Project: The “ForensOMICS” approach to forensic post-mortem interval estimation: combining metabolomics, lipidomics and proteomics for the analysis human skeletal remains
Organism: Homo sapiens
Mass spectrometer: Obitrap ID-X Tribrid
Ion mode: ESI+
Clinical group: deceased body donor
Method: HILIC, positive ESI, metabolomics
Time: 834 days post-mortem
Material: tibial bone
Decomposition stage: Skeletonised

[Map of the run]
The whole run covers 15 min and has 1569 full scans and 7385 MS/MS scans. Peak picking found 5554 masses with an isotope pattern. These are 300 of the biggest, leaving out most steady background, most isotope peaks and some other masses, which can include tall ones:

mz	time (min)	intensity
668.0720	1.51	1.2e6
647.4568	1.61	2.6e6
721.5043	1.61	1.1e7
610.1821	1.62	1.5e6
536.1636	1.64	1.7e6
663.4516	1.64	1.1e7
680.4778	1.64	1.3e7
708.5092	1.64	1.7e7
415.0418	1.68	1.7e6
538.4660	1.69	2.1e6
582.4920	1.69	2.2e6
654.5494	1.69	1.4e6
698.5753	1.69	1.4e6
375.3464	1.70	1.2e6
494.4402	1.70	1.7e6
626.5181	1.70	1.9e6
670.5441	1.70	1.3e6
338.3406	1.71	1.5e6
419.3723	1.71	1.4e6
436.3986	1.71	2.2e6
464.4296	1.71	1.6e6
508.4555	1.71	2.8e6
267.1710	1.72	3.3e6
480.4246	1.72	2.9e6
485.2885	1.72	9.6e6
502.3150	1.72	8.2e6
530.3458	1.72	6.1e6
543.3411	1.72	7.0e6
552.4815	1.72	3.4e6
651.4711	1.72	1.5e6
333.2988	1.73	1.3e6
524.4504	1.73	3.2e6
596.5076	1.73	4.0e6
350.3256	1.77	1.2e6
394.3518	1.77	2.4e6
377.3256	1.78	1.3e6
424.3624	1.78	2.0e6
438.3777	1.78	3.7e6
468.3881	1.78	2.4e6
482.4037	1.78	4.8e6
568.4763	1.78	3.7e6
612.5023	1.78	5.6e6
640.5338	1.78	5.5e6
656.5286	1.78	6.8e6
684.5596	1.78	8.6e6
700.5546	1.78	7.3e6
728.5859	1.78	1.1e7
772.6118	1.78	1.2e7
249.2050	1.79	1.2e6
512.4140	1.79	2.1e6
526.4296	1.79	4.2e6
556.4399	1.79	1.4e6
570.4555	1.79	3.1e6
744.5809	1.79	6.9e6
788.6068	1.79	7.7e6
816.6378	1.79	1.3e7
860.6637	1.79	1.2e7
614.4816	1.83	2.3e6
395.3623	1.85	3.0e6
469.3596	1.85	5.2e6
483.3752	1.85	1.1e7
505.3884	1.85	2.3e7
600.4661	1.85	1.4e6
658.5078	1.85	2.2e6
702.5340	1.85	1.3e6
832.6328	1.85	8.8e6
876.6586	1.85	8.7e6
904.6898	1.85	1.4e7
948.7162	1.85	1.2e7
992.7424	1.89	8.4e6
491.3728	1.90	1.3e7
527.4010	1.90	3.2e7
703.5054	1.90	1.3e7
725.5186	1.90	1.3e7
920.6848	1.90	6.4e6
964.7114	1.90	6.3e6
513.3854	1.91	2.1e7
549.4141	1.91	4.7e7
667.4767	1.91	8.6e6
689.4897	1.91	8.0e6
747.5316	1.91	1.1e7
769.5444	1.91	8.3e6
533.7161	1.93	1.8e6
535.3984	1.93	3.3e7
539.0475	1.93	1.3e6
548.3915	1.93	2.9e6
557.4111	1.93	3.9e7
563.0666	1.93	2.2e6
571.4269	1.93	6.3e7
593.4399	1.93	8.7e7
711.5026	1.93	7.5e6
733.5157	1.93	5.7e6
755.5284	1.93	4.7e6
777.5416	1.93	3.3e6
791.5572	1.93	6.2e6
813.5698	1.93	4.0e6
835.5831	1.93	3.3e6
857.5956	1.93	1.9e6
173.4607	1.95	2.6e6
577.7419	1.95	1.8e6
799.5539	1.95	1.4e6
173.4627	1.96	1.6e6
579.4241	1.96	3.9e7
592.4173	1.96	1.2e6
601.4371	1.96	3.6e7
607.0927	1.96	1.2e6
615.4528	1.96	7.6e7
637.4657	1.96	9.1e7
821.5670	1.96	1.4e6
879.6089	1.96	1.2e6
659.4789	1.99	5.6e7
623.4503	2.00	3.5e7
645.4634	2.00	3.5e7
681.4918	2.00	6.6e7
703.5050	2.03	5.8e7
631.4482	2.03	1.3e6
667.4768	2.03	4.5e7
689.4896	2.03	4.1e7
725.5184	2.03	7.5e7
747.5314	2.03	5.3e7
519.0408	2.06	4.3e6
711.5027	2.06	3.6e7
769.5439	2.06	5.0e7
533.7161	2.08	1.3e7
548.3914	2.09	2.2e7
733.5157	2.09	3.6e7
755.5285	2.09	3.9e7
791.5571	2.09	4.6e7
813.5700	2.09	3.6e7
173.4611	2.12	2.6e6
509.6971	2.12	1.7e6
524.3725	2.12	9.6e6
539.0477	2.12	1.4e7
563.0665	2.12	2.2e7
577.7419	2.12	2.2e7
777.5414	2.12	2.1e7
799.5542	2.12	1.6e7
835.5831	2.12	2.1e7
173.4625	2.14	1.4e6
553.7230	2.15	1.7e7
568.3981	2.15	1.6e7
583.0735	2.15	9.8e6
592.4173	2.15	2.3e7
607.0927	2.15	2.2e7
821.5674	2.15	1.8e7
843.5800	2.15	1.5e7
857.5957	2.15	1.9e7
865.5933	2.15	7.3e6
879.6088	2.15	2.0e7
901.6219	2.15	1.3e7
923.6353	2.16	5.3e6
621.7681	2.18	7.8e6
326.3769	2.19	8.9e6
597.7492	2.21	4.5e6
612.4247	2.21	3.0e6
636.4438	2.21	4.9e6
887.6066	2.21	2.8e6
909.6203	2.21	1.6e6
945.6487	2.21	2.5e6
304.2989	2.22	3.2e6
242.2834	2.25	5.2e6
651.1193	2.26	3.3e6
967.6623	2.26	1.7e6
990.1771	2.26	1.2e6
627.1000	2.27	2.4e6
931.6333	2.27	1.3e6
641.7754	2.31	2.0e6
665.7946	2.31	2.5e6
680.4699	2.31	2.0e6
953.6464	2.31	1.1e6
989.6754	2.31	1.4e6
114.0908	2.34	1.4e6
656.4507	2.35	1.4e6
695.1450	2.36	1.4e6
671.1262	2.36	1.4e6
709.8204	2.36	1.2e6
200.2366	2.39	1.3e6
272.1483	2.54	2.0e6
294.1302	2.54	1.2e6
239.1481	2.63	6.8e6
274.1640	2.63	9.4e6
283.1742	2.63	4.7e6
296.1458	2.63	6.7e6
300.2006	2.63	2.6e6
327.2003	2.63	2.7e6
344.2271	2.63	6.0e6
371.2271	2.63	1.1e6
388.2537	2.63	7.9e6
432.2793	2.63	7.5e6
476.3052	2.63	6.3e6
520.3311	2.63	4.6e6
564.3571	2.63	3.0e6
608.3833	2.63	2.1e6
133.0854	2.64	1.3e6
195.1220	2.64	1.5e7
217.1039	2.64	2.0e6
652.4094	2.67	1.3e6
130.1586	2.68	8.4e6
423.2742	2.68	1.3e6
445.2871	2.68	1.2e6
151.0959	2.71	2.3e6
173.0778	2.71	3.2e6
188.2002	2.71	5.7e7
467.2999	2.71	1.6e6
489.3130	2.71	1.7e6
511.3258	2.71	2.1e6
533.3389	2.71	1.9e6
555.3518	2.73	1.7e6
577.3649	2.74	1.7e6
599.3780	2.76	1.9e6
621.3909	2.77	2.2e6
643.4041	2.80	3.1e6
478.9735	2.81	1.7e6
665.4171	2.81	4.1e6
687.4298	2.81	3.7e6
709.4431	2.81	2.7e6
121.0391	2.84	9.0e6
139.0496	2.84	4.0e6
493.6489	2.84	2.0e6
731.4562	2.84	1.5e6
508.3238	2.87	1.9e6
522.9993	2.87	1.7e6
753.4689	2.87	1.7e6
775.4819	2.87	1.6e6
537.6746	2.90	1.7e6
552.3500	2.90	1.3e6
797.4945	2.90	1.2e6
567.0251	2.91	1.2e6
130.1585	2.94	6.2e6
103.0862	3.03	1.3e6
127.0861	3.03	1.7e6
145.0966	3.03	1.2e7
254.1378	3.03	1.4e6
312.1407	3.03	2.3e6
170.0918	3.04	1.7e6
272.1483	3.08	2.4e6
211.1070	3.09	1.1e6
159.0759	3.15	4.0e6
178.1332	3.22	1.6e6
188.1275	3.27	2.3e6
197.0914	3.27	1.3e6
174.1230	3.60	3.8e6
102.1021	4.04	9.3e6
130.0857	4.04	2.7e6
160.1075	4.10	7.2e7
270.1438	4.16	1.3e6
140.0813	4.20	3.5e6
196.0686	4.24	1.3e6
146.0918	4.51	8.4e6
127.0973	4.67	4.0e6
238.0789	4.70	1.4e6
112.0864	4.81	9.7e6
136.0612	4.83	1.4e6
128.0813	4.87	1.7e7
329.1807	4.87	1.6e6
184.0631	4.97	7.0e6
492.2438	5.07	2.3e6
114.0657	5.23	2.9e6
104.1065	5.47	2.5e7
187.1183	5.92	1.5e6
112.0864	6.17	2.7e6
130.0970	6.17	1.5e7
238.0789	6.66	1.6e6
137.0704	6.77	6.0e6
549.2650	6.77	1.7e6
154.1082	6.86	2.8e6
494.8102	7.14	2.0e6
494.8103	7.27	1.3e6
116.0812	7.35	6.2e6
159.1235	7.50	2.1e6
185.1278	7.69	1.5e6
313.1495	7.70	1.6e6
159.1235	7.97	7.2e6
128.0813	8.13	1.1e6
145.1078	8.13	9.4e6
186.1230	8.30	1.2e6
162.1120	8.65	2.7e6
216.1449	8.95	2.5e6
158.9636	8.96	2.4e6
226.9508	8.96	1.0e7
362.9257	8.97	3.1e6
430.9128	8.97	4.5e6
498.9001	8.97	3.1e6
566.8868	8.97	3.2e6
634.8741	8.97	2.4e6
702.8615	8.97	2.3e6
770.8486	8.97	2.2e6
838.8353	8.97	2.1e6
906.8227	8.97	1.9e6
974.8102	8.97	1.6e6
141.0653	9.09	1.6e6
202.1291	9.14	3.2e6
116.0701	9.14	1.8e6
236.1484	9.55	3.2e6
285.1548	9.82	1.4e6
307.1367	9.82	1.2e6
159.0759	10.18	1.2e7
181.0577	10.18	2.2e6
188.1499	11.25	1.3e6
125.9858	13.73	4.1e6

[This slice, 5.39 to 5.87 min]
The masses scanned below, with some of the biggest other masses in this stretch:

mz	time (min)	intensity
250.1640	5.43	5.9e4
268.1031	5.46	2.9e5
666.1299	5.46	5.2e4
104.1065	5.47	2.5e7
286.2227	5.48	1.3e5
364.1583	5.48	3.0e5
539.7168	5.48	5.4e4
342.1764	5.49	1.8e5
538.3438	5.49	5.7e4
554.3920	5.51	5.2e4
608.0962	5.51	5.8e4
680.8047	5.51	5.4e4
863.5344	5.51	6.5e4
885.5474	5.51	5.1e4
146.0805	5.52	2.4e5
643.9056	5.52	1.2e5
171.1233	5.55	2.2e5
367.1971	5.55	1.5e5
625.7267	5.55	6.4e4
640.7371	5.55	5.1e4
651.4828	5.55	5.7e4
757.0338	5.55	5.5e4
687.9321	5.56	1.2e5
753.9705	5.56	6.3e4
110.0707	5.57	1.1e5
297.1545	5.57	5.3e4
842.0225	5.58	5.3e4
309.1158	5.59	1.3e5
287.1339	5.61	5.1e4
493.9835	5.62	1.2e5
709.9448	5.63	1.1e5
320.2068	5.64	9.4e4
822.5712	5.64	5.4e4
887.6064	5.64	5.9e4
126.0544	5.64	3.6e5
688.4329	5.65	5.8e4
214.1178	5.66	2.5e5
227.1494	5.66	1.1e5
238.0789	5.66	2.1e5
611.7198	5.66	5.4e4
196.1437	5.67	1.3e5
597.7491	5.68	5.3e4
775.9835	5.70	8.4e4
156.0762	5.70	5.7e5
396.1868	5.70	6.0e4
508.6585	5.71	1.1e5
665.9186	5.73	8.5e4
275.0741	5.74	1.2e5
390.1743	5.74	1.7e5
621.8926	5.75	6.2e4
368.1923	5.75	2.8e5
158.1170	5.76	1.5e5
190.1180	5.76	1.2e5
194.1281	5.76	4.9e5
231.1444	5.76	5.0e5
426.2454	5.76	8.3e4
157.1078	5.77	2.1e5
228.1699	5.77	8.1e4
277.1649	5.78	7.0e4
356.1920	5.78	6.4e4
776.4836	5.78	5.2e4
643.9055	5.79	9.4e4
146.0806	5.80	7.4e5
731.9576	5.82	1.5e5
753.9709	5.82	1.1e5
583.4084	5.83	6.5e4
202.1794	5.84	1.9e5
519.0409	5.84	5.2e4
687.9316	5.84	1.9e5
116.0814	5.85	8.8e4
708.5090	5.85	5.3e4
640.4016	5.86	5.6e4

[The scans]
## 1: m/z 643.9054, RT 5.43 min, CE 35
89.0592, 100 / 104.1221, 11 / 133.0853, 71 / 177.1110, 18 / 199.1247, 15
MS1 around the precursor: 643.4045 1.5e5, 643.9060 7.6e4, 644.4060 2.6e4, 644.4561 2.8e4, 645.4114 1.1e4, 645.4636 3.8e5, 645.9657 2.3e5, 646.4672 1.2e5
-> No confident formula. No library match. The spectrum may be mixed.

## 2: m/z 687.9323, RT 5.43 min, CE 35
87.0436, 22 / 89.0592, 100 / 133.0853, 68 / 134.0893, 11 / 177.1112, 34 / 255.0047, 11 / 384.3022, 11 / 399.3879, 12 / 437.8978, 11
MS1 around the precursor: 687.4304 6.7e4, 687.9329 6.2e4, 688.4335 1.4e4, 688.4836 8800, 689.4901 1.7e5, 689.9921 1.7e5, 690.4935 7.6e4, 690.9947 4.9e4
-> No confident formula. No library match. The spectrum may be mixed.

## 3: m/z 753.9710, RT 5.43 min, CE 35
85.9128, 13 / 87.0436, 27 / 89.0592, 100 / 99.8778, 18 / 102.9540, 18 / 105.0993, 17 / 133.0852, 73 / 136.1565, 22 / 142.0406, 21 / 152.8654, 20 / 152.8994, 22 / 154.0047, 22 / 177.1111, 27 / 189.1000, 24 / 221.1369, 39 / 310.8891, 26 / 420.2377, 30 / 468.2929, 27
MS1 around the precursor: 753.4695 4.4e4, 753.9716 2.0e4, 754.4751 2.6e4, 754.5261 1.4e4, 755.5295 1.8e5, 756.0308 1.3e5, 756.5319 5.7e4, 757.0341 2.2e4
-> No confident formula. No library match. The spectrum may be mixed.

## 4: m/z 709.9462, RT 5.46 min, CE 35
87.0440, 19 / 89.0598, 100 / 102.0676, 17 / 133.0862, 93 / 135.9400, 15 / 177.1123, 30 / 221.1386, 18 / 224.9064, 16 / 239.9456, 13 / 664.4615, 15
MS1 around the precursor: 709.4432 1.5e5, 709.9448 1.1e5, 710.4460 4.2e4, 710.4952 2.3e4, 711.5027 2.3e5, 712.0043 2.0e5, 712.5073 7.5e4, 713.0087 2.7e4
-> No confident formula. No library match. The spectrum may be mixed.

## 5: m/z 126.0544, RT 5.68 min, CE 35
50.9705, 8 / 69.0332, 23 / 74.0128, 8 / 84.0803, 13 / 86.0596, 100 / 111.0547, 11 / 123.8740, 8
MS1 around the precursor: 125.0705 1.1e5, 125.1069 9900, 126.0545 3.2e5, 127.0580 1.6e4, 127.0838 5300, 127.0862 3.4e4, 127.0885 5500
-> Ion C6H8NO2+, likely [M+H]+ of C6H7NO2; structure open. A better scan would help confirm this.
Assigned peaks: 69.0332 C4H5O+ (loss of C2H3NO)

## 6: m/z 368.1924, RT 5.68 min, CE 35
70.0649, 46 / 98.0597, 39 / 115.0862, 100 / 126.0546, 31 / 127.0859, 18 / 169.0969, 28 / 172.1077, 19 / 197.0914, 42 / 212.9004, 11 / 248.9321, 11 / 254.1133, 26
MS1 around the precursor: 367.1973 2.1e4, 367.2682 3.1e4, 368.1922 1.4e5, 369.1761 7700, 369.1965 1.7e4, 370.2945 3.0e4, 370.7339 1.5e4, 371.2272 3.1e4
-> Ion C16H26N5O5+, likely [M+H]+ of C16H25N5O5; structure open.
Assigned peaks: 70.0649 C4H8N+ | 98.0597 C5H8NO+ | 115.0862 C5H11N2O+ | 126.0546 C6H8NO2+ | 127.0859 C6H11N2O+ | 169.0969 C8H13N2O2+ | 172.1077 C7H14N3O2+ | 197.0914 C9H13N2O3+ | 254.1133 C13H18O5+•
Structure candidates for C16H25N5O5 [M+H]+, most likely first: 0.20 CC(NC(=O)C1CCCN1C=O)C(=O)NCC(=O)N1CCCC1C(N)=O (in silico) | 0.80 none of these

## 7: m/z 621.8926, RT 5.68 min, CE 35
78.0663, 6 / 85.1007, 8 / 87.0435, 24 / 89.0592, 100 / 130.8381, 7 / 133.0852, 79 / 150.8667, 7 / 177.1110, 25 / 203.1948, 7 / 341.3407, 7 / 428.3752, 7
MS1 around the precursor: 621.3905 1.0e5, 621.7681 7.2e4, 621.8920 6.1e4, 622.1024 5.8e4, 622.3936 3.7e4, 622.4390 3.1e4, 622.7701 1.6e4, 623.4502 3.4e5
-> No confident formula. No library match. The spectrum may be mixed.

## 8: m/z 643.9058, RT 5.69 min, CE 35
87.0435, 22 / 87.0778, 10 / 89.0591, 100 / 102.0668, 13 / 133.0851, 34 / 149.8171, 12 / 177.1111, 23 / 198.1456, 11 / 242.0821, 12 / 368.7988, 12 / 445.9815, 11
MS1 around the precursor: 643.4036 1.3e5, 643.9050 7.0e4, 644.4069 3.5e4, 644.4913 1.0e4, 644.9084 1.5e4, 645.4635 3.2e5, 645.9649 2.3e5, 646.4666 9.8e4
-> No confident formula. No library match. The spectrum may be mixed.

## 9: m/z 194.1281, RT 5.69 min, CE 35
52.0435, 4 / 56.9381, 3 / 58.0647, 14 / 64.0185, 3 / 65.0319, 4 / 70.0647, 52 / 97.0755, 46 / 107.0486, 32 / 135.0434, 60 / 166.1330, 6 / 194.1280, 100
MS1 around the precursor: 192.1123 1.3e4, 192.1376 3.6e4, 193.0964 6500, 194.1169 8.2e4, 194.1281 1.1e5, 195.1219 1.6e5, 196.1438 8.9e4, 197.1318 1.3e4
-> Composition C10H16N3O+; not identified further.
Assigned peaks: 58.0647 C3H8N+ | 64.0185 C4H2N+ | 70.0647 C4H8N+ | 97.0755 C5H9N2+ (loss of C5H7NO) | 107.0486 C7H7O+ (loss of C3H9N3) | 166.1330 C9H16N3+ (loss of CO) | 194.1280 precursor

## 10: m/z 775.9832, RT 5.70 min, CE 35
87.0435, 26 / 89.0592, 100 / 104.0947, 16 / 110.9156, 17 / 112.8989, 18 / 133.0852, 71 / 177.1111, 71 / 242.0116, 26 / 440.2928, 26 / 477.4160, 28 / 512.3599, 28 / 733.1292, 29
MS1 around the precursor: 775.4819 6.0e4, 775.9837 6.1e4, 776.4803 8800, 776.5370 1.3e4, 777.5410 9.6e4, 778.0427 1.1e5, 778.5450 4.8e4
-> No confident formula. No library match. The spectrum may be mixed.

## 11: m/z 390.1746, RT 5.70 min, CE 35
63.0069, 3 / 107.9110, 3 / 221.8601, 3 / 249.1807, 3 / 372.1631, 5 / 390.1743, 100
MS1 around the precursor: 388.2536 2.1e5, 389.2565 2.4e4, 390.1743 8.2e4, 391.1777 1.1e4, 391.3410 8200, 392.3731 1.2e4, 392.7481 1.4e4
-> Elutes with scan 6, and together they fit one molecule, C16H25N5O5, as [M+H]+ there and [M+Na]+ here. So this ion is probably C16H25N5NaO5+.

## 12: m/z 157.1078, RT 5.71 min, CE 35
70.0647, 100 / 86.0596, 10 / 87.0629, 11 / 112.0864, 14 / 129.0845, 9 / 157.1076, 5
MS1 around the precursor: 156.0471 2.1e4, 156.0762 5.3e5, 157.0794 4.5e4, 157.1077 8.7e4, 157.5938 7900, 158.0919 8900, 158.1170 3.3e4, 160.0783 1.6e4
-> Composition C6H13N4O+; not identified further. Class: Carboxylic acids and derivatives.
Assigned peaks: 70.0647 C4H8N+ (loss of C2H5N3O) | 86.0596 C4H8NO+ (loss of C2H5N3) | 112.0864 C5H10N3+ (loss of CH3NO) | 157.1076 precursor

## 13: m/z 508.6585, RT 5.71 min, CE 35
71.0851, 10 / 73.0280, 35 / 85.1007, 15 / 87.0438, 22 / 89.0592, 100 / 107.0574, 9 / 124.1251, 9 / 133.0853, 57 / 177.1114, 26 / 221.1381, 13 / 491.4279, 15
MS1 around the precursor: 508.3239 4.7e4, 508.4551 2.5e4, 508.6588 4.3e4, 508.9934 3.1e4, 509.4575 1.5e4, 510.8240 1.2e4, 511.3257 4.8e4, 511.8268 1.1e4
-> No confident formula. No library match. The spectrum may be mixed.

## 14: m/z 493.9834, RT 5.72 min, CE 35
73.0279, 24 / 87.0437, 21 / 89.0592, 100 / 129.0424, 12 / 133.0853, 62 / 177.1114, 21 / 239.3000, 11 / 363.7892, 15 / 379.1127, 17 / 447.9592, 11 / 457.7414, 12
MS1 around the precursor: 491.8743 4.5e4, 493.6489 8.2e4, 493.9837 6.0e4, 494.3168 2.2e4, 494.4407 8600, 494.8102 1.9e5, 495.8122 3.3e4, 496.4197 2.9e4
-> No confident formula. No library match. The spectrum may be mixed.

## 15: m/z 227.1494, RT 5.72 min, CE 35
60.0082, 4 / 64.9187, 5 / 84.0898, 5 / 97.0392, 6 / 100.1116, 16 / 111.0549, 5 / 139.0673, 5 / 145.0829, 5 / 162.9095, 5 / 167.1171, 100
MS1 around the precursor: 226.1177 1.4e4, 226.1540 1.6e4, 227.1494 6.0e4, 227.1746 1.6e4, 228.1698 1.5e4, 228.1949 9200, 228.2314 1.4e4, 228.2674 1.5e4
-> Tentative composition C10H19N4O2+.
Assigned peaks: 60.0082 CH2NO2+ | 97.0392 C4H5N2O+ | 100.1116 C6H14N+ | 111.0549 C5H7N2O+ | 167.1171 C9H15N2O+ (loss of CH4N2O)

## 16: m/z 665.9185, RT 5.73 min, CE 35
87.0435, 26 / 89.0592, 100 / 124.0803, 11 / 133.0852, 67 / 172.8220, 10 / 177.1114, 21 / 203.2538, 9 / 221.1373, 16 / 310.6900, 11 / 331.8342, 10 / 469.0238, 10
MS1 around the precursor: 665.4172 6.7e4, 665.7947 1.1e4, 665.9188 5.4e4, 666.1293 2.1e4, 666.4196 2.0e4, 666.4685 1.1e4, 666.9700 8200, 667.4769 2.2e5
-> No confident formula. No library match. The spectrum may be mixed.

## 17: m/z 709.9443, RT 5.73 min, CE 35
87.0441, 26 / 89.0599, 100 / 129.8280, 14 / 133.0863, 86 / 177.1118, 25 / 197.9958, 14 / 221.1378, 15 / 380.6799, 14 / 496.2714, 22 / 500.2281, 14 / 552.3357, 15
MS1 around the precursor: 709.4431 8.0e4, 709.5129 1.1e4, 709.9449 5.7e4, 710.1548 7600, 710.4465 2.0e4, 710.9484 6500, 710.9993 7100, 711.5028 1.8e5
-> No confident formula. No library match. The spectrum may be mixed.

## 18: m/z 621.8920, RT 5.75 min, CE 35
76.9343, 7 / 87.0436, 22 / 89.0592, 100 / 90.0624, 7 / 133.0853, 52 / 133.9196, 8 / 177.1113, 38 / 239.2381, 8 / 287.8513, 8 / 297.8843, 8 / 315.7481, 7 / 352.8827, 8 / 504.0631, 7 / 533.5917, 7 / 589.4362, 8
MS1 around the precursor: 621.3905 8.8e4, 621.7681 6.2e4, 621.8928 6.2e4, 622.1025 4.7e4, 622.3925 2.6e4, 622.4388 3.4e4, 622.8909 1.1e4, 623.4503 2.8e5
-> No confident formula. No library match. The spectrum may be mixed.

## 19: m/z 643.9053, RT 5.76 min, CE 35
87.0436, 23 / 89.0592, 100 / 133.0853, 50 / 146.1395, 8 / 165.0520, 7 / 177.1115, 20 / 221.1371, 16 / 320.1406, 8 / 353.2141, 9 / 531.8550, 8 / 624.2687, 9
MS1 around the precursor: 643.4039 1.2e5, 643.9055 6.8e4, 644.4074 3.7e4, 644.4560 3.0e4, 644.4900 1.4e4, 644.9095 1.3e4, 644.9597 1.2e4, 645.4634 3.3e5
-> No confident formula. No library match. The spectrum may be mixed.

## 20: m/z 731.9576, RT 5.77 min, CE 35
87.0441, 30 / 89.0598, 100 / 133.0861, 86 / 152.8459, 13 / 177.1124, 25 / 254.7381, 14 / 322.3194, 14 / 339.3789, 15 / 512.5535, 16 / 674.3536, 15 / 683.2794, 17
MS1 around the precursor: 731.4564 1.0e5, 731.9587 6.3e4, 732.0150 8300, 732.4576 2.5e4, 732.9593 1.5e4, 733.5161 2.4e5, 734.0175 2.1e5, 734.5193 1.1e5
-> No confident formula. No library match. The spectrum may be mixed.

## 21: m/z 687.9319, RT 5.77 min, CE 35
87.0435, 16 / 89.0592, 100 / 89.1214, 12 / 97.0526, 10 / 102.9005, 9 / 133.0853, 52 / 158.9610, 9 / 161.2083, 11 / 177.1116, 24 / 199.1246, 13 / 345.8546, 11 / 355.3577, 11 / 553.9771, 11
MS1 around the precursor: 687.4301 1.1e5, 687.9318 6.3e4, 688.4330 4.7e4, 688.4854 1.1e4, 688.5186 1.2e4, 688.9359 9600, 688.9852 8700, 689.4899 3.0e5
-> No confident formula. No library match. The spectrum may be mixed.

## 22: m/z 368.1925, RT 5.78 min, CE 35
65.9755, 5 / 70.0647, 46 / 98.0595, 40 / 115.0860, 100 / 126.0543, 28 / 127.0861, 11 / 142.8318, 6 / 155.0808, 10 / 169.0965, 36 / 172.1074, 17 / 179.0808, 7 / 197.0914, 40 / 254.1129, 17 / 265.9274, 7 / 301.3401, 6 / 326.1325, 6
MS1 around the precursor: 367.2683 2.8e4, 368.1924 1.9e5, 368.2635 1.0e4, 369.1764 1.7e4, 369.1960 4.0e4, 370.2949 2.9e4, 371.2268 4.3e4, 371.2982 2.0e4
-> Ion C16H26N5O5+, likely [M+H]+ of C16H25N5O5; structure open.
Assigned peaks: 70.0647 C4H8N+ | 98.0595 C5H8NO+ | 115.0860 C5H11N2O+ | 126.0543 C6H8NO2+ | 127.0861 C6H11N2O+ | 155.0808 C7H11N2O2+ | 169.0965 C8H13N2O2+ | 172.1074 C7H14N3O2+ | 179.0808 C9H11N2O2+ | 197.0914 C9H13N2O3+ | 254.1129 C11H16N3O4+
Structure candidates for C16H25N5O5 [M+H]+, most likely first: 0.20 CC(NC(=O)C1CCCN1C=O)C(=O)NCC(=O)N1CCCC1C(N)=O (in silico) | 0.80 none of these

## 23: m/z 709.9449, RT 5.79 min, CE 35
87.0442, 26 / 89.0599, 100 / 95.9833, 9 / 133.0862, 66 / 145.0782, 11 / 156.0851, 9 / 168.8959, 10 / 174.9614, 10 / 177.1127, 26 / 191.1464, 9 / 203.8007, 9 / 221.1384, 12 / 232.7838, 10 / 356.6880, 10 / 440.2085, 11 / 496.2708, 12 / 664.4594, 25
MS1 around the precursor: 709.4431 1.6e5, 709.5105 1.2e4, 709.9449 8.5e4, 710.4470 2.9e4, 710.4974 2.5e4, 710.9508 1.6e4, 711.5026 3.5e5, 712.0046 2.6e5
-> No confident formula. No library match. The spectrum may be mixed.

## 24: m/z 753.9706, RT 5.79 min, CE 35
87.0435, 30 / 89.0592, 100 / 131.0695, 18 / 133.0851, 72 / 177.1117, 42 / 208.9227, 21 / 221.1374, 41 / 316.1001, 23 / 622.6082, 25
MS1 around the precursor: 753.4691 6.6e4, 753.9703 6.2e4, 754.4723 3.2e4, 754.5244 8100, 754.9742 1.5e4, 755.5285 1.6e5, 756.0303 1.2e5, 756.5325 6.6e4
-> No confident formula. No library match. The spectrum may be mixed.

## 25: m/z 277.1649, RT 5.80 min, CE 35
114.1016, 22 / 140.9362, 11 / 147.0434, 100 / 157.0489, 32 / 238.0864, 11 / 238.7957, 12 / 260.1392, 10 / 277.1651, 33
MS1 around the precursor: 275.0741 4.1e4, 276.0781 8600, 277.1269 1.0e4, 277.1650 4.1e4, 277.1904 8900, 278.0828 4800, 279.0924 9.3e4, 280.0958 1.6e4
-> [M+H]+ of C14H20N4O2; best candidate, uncertain: Coumaroyl agmatine, NC(N)=NCCCCNC(=O)C=Cc1ccc(O)cc1.
Assigned peaks: 114.1016 C5H12N3+ | 147.0434 C9H7O2+ | 277.1651 precursor
Structure candidates for C14H20N4O2 [M+H]+, most likely first: 0.58 Coumaroyl agmatine, NC(N)=NCCCCNC(=O)C=Cc1ccc(O)cc1 | 0.42 none of these

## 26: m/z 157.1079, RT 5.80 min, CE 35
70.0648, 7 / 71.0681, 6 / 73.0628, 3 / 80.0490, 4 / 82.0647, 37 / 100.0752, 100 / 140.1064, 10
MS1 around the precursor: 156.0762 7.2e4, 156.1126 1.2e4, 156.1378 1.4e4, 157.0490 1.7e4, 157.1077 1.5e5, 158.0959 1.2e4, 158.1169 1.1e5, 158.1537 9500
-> Ion C6H13N4O+, likely [M+H]+ of C6H12N4O; structure open.
Assigned peaks: 70.0648 C4H8N+ (loss of C2H5N3O) | 82.0647 C5H8N+ (loss of CH5N3O) | 100.0752 C5H10NO+ (loss of CH3N3)

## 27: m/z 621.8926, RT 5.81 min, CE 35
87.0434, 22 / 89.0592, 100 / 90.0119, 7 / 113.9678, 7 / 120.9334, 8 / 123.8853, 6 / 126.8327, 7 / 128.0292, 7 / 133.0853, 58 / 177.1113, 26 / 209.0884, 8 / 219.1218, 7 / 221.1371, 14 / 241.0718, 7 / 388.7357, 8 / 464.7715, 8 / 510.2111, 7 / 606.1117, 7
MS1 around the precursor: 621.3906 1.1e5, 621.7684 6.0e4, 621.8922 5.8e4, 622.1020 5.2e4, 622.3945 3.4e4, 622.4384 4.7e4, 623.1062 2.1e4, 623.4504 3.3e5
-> No confident formula. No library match. The spectrum may be mixed.

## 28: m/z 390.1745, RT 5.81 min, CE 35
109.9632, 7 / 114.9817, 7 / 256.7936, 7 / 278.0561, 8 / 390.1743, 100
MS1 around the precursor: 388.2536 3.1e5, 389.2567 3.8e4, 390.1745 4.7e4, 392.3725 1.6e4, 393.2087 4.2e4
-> Appears at about the same time as scan 6, and together they fit one molecule, C16H25N5O5, as [M+H]+ there and [M+Na]+ here. That would make the ion C16H25N5NaO5+.

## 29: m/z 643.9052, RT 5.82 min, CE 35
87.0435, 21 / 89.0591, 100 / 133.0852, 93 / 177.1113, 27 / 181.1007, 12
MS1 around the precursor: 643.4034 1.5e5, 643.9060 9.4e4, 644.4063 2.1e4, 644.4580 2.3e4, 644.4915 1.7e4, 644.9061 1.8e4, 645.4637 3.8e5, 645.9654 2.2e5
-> No confident formula. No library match. The spectrum may be mixed.

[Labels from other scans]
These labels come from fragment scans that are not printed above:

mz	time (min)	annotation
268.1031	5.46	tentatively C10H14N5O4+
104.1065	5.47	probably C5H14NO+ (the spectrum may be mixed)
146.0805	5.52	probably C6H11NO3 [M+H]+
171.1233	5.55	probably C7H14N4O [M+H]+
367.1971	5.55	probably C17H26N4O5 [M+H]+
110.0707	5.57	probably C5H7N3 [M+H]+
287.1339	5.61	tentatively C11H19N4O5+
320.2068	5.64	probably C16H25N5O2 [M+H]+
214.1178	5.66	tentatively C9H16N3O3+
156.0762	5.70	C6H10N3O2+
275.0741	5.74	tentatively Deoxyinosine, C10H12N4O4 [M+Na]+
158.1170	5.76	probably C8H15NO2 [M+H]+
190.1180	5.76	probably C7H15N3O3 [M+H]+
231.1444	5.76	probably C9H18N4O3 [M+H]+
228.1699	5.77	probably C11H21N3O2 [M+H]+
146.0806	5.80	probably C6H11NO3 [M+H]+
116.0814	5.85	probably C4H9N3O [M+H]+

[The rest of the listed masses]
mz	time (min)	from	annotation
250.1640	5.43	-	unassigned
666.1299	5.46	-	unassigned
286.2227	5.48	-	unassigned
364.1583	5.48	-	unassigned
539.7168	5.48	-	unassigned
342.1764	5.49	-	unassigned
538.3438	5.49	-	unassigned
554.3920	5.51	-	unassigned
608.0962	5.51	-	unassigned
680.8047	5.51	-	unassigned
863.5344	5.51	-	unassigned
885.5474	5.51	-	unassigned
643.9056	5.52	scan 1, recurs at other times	unassigned (perhaps background, or a peak's tail)
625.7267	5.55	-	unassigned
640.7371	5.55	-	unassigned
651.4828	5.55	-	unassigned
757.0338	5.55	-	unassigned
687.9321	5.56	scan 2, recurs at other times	unassigned (perhaps background, or a peak's tail)
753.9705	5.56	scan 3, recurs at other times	unassigned (perhaps background, or a peak's tail)
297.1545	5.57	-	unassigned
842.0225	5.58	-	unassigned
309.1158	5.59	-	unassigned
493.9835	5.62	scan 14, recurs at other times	unassigned (perhaps background, or a peak's tail)
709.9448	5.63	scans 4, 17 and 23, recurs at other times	unassigned (perhaps background, or a peak's tail)
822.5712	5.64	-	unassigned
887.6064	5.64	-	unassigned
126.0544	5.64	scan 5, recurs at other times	probably C6H7NO2 [M+H]+ (perhaps background, or a peak's tail)
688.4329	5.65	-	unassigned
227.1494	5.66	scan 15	tentatively C10H19N4O2+
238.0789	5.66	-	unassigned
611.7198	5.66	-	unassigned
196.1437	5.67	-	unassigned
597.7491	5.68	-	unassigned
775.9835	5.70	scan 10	unassigned
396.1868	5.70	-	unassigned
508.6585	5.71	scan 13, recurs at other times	unassigned (perhaps background, or a peak's tail)
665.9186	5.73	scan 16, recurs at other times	unassigned (perhaps background, or a peak's tail)
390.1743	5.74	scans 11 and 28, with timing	probably [M+Na]+ of the molecule that gives 368.1923 (C16H25N5O5)
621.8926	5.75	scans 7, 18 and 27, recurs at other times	unassigned (perhaps background, or a peak's tail)
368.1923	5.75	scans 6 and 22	probably C16H25N5O5 [M+H]+
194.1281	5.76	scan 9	C10H16N3O+
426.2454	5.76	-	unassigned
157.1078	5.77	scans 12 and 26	probably C6H12N4O [M+H]+
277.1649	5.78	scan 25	tentatively Coumaroyl agmatine, C14H20N4O2 [M+H]+
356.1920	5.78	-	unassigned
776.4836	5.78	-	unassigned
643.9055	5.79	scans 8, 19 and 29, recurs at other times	unassigned (perhaps background, or a peak's tail)
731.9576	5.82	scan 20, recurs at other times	unassigned (perhaps background, or a peak's tail)
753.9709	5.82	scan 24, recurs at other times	unassigned (perhaps background, or a peak's tail)
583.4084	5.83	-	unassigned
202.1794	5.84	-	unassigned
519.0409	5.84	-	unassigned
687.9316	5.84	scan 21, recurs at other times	unassigned (perhaps background, or a peak's tail)
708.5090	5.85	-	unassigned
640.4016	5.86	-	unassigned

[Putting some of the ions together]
- At 5.75 min, 2 masses probably come from one molecule, C16H25N5O5: 368.1923 [M+H]+ and 390.1743 [M+Na]+.